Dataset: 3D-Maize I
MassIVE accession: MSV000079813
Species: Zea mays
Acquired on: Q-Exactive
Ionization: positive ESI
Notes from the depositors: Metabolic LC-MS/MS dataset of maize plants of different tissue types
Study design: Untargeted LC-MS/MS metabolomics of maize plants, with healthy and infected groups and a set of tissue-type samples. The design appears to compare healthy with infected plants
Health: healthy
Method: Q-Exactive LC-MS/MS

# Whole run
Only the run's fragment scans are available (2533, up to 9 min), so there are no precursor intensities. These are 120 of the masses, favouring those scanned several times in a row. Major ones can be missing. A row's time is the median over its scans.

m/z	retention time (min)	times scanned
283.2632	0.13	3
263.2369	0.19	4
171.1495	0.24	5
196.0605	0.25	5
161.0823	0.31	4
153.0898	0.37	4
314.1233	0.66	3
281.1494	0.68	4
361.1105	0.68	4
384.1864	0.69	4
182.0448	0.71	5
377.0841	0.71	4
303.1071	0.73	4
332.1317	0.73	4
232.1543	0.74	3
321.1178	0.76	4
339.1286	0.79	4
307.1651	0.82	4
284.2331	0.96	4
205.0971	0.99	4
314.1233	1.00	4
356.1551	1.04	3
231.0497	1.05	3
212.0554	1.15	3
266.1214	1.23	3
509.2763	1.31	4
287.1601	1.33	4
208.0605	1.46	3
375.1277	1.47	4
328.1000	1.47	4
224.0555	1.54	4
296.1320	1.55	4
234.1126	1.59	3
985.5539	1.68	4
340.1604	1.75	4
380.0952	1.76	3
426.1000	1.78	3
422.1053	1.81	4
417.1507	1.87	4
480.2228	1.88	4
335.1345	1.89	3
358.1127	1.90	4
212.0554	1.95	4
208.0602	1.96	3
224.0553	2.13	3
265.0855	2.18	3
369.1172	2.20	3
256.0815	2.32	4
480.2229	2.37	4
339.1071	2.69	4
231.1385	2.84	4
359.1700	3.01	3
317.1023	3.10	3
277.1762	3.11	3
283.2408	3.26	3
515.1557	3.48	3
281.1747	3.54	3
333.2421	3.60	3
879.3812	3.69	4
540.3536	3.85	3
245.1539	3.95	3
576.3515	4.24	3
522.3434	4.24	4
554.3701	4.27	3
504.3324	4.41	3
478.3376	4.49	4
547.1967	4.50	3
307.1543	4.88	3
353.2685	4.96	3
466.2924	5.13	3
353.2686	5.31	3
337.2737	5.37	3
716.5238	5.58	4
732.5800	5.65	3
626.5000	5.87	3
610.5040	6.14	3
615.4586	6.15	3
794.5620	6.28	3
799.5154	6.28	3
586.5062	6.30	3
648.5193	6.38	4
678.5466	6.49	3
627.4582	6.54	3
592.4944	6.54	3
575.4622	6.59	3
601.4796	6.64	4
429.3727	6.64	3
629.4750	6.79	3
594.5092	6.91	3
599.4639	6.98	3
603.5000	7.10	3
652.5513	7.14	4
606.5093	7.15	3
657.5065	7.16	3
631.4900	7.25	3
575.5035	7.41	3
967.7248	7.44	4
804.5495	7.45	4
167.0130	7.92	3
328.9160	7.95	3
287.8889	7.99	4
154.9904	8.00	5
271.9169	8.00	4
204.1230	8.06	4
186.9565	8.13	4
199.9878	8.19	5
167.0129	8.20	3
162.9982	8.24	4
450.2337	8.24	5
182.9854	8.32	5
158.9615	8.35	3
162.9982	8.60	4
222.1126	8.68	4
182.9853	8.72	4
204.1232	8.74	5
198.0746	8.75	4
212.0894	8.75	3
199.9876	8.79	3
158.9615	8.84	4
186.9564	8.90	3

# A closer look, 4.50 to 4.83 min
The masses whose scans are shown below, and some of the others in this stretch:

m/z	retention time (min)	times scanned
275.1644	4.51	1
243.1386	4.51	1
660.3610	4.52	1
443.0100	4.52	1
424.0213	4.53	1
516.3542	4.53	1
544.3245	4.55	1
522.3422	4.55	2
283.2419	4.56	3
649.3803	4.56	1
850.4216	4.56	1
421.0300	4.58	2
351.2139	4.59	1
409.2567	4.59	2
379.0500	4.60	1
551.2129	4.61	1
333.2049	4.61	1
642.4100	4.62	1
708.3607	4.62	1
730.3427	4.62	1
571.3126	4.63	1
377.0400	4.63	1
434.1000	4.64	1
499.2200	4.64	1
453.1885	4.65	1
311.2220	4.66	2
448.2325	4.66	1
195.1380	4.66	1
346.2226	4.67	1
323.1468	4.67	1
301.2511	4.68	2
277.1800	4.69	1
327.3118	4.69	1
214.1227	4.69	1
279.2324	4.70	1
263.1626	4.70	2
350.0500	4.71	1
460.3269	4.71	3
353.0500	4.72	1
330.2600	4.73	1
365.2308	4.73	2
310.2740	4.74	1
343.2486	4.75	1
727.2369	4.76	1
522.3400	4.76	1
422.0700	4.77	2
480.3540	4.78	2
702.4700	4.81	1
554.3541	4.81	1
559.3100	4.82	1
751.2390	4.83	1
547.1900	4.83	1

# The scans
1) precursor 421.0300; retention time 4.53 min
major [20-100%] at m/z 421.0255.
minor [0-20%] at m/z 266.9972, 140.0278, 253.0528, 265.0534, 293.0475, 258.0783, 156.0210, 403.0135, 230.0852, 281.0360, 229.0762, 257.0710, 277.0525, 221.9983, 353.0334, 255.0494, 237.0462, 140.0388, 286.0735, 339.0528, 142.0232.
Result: Formula: undetermined. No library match.

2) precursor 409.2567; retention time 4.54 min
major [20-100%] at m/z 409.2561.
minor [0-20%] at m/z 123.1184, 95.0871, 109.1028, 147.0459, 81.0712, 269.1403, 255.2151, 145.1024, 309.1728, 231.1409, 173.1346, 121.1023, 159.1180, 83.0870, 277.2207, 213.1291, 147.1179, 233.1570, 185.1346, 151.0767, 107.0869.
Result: Fragments with one fitting formula: 159.1180 C12H15+, 147.1179 C11H15+. Formula: undetermined. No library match.

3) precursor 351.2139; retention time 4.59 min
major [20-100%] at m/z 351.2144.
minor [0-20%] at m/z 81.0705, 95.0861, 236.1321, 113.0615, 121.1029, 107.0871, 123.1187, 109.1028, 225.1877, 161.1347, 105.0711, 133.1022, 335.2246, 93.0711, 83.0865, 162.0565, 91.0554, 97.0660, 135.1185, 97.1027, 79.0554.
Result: Ion formula probably C18H32NaO5+. The call may need more than this one scan.

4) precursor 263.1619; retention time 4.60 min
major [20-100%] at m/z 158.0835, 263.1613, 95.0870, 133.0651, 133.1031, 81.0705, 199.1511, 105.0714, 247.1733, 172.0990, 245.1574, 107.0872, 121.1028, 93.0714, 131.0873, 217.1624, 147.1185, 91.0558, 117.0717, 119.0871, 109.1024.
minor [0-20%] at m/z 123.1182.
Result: Ion formula probably C14H24NaO3+. The call may need more than this one scan. Some main peaks are unassigned, so the spectrum may be mixed.

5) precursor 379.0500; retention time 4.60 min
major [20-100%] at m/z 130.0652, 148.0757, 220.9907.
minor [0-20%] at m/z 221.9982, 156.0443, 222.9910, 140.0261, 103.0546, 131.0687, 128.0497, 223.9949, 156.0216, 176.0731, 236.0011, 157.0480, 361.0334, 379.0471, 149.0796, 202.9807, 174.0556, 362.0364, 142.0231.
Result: Fragments with one fitting formula: 130.0652 C9H8N+, 128.0497 C9H6N+, 103.0546 C8H7+. Possible markers: 130.0652 (indole methylene). Formula: undetermined. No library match.

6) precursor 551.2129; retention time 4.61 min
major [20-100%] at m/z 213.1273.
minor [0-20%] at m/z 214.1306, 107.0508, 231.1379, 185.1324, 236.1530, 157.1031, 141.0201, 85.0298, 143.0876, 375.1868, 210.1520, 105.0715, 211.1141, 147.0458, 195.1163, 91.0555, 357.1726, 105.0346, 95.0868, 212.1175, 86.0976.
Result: Ion formula C27H35O12+; adduct and structure open. Confidence 0.92.
Annotated peaks: 185.1324 C14H17+; 213.1273 C15H17O+; 231.1379 C15H19O2+

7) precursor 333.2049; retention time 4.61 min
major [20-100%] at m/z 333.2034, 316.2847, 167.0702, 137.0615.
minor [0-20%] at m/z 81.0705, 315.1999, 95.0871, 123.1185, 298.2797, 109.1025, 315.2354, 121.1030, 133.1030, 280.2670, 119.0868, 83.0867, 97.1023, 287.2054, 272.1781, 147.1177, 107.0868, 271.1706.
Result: Ion formula C18H30NaO4+; adduct and structure open. Another ion of the same compound would help confirm this.

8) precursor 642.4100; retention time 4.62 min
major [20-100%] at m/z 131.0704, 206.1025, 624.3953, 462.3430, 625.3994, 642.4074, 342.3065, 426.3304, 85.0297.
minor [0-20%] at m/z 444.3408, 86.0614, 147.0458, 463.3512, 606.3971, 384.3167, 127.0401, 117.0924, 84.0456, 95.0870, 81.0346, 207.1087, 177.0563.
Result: Fragments with one fitting formula: 127.0401 C6H7O3+. Formula: undetermined. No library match.

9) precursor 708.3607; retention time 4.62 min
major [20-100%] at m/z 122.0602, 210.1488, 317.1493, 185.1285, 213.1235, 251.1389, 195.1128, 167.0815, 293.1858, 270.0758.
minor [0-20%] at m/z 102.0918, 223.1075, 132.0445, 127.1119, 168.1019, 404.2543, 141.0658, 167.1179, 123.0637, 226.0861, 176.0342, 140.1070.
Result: Ion formula probably C37H50N5O9+. Confidence 0.52.
Annotated peaks: 102.0918 C5H12NO+; 122.0602 C7H8NO+; 127.1119 C8H15O+; 132.0445 C8H6NO+; 140.1070 C8H14NO+; 141.0658 C6H9N2O2+; 167.0815 C8H11N2O2+; 167.1179 C9H15N2O+; 168.1019 C9H14NO2+; 176.0342 C9H6NO3+; 185.1285 C9H17N2O2+; 195.1128 C10H15N2O2+; 210.1488 C12H20NO2+; 213.1235 C10H17N2O3+; 223.1075 C11H15N2O3+; 226.0861 C14H12NO2+; 251.1389 C13H19N2O3+; 270.0758 C15H12NO4+; 293.1858 C16H25N2O3+; 317.1493 C17H21N2O4+; 404.2543 C22H34N3O4+

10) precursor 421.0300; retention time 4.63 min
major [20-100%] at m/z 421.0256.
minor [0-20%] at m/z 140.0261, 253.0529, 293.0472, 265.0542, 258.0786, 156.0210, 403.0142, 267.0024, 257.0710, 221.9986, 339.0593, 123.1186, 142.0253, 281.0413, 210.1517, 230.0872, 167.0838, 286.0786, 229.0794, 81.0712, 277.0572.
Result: Tentative formulas, best first: C18H14FN2O5S2+ 0.88. Top candidate: [M+H]+ of C18H13FN2O5S2. Assuming C18H14FN2O5S2+: fragments: 339.0593 C18H12FN2O2S+, 257.0710 C17H9N2O+. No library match.

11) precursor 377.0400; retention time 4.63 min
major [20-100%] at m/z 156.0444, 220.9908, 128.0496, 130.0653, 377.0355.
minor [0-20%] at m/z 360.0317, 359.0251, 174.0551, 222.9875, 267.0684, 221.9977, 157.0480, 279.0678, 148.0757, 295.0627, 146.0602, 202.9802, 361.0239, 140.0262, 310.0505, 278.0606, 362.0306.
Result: Fragments with one fitting formula: 130.0653 C9H8N+, 128.0496 C9H6N+. Possible markers: 130.0653 (indole methylene). Formula: undetermined. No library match.

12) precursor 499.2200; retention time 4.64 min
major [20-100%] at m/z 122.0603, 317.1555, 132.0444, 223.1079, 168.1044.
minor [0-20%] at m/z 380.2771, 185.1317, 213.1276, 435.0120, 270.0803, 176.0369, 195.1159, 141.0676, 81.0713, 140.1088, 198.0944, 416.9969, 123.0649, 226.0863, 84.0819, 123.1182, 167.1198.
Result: Ion formula probably C26H34NaO8+. What was isolated is the M+2 isotope of that ion.

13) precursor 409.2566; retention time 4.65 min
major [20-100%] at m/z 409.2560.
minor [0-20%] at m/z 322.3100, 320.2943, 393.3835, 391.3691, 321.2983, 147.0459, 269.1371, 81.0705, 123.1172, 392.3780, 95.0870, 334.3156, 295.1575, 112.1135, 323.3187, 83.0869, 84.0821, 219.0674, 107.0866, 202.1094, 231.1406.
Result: Fragments with one fitting formula: 123.1172 C9H15+, 107.0866 C8H11+, 81.0705 C6H9+. Formula: undetermined. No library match.

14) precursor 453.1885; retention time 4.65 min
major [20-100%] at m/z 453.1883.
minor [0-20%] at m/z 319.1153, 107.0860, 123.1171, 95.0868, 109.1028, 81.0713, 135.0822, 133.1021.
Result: C24H30NaO7+; most likely C24H30O7 as [M+Na]+. No structure assigned. Confidence 0.86.
Annotated peaks: 107.0860 C8H11+; 123.1171 C9H15+; 133.1021 C10H13+; 319.1153 C15H20NaO6+; 453.1883 C24H30NaO7+ precursor

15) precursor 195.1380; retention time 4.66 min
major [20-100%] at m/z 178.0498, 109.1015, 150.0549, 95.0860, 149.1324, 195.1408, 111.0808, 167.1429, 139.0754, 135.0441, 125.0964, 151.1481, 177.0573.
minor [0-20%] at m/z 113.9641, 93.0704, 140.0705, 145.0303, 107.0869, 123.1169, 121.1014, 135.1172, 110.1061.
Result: C12H19O2+; most likely C12H18O2 as [M+H]+. No structure assigned. Confidence 0.80.
Ranked candidates for C12H18O2 [M+H]+: C=C(C)C1CC=C(C)C(OC(C)=O)C1: 0.08; 5,9-dimethyldeca-2,4,8-trienoic acid, CC(C)=CCCC(C)=CC=CC(=O)O: 0.04; something else: 0.88
Annotated peaks: 93.0704 C7H9+; 95.0860 C7H11+; 109.1015 C8H13+; 111.0808 C7H11O+; 121.1014 C9H13+; 123.1169 C9H15+; 125.0964 C8H13O+; 135.1172 C10H15+; 139.0754 C8H11O2+; 149.1324 C11H17+; 151.1481 C11H19+; 167.1429 C11H19O+

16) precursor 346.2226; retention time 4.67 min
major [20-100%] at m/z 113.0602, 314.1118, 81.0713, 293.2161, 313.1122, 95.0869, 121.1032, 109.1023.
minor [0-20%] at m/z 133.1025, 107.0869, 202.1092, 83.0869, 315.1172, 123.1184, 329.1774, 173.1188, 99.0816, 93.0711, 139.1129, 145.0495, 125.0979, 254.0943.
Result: Ion formula probably C17H32NO6+. This scan alone may not settle the call.

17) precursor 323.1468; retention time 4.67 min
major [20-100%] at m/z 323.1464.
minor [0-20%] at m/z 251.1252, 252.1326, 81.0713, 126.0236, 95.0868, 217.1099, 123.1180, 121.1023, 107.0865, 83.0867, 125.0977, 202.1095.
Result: Ion formula probably C15H24NaO6+. This scan alone may not settle the call. Confidence 0.87.
Annotated peaks: 83.0867 C6H11+; 107.0865 C8H11+; 121.1023 C9H13+; 123.1180 C9H15+; 251.1252 C12H20NaO4+; 323.1464 C15H24NaO6+ precursor

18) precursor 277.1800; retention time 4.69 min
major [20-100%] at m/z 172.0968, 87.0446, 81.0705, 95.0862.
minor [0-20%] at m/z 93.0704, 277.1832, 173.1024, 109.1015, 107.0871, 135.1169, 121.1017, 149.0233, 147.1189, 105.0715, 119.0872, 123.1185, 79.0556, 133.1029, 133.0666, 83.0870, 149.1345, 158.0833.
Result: Fragments with one fitting formula: 135.1169 C10H15+, 121.1017 C9H13+, 109.1015 C8H13+, 95.0862 C7H11+, 93.0704 C7H9+, 87.0446 C4H7O2+, 81.0705 C6H9+. Formula: undetermined. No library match.

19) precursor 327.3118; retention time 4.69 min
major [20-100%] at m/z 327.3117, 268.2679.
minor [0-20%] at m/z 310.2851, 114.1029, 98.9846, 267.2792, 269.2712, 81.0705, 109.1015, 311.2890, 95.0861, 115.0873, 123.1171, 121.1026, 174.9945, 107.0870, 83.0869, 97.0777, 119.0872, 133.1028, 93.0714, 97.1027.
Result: C18H39N4O+; most likely C18H38N4O as [M+H]+. No structure assigned. Confidence 0.96.
Ranked candidates for C18H38N4O [M+H]+: N-[4-(diaminomethylideneamino)butyl]tridecanamide, CCCCCCCCCCCCC(=O)NCCCCNC(=N)N (in silico): 0.11; something else: 0.89
Annotated peaks: 81.0705 C6H9+; 95.0861 C7H11+; 109.1015 C8H13+; 114.1029 C5H12N3+; 115.0873 C5H11N2O+; 123.1171 C9H15+; 267.2792 C17H35N2+; 310.2851 C18H36N3O+; 327.3117 C18H39N4O+ precursor

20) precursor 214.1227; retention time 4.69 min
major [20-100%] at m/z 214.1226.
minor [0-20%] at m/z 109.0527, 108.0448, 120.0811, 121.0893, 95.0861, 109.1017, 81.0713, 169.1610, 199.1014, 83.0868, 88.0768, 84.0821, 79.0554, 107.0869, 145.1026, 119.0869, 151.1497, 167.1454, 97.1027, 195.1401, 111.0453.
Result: C14H16NO+; most likely C14H15NO as [M+H]+. No structure assigned. Confidence 0.95.
Ranked candidates for C14H15NO [M+H]+: 4-(2,6-dimethylanilino)phenol, Cc1cccc(C)c1Nc1ccc(O)cc1: 0.12; 4-(3,5-dimethylanilino)phenol, Cc1cc(C)cc(Nc2ccc(O)cc2)c1: 0.07; 4-(3,4-dimethylanilino)phenol, Cc1ccc(Nc2ccc(O)cc2)cc1C: 0.04; something else: 0.77
Annotated peaks: 88.0768 C4H10NO+; 95.0861 C7H11+; 108.0448 C6H6NO+; 109.0527 C6H7NO+•; 109.1017 C8H13+; 120.0811 C8H10N+; 121.0893 C8H11N+•; 214.1226 C14H16NO+ precursor

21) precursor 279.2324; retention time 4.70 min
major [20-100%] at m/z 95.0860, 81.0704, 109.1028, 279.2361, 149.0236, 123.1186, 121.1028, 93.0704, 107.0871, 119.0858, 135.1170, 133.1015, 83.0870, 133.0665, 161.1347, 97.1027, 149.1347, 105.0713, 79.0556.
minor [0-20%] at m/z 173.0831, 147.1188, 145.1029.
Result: Ion formula C18H31O2+; adduct and structure open. This scan alone may not settle the call.

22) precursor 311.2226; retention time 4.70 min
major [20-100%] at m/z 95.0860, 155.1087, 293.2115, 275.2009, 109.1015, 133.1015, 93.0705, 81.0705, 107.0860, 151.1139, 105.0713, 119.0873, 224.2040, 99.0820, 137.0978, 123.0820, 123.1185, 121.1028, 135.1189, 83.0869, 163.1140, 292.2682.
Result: Ion formula C18H31O4+; adduct and structure open. This scan alone may not settle the call.

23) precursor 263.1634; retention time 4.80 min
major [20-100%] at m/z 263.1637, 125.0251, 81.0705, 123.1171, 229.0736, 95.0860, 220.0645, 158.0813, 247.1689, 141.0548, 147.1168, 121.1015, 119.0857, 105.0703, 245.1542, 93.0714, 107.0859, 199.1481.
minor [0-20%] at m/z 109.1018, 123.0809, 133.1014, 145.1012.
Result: Ion formula probably C16H23O3+.

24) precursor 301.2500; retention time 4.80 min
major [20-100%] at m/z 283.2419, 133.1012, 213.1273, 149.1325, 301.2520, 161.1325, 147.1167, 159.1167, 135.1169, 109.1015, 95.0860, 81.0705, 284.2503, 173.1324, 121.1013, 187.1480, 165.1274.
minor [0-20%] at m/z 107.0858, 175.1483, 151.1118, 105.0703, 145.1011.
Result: Fragments with one fitting formula: 149.1325 C11H17+, 135.1169 C10H15+, 121.1013 C9H13+, 109.1015 C8H13+, 107.0858 C8H11+, 95.0860 C7H11+, 81.0705 C6H9+. Formula: undetermined. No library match.

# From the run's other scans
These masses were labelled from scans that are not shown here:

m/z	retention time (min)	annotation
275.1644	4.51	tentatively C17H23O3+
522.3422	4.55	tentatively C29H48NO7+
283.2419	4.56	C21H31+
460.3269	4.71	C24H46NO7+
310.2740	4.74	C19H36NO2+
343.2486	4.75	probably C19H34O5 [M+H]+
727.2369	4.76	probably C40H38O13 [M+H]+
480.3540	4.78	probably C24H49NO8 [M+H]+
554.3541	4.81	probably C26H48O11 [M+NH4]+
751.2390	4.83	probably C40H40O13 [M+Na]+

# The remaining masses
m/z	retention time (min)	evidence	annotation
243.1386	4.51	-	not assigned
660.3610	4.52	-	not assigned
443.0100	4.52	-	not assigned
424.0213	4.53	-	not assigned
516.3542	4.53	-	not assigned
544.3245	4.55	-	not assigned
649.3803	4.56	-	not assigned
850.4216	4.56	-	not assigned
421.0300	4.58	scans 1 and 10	not assigned
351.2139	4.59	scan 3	tentatively C18H32NaO5+
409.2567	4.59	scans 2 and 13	not assigned
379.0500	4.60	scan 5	not assigned
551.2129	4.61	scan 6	C27H35O12+
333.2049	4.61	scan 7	probably C18H30NaO4+
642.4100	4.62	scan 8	not assigned
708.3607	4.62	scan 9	tentatively C37H50N5O9+
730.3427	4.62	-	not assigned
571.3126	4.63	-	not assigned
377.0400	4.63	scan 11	not assigned
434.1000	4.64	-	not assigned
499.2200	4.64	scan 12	perhaps an isotope peak of C26H34NaO8+
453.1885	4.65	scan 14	probably C24H30O7 [M+Na]+
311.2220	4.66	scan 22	probably C18H31O4+
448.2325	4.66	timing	probably [M+NH4]+ of the molecule that gives 453.1885 (C24H30O7)
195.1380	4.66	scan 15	probably C12H18O2 [M+H]+
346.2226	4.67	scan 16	tentatively C17H32NO6+
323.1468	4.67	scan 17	tentatively C15H24NaO6+
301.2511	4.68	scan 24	not assigned
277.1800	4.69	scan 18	not assigned
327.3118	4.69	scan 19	probably C18H38N4O [M+H]+
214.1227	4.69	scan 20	probably C14H15NO [M+H]+
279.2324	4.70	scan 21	probably C18H31O2+
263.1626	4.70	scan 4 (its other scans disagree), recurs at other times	tentatively C14H24NaO3+ (the spectrum may be mixed) (perhaps background, or a peak's tail)
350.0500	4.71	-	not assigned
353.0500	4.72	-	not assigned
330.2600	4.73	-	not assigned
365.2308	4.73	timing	probably [M+Na]+ of the molecule that gives 343.2486 (C19H34O5)
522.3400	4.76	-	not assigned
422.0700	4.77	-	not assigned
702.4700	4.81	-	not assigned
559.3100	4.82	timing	probably [M+Na]+ of the molecule that gives 554.3541 (C26H48O11)
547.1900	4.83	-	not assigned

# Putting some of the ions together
- At 4.65 min, 2 masses probably come from one molecule, C24H30O7: 453.1885 [M+Na]+ and 448.2325 [M+NH4]+.
- At 4.75 min, 2 masses probably come from one molecule, C19H34O5: 343.2486 [M+H]+ and 365.2308 [M+Na]+.
- At 4.81 min, 2 masses probably come from one molecule, C26H48O11: 554.3541 [M+NH4]+ and 559.3100 [M+Na]+.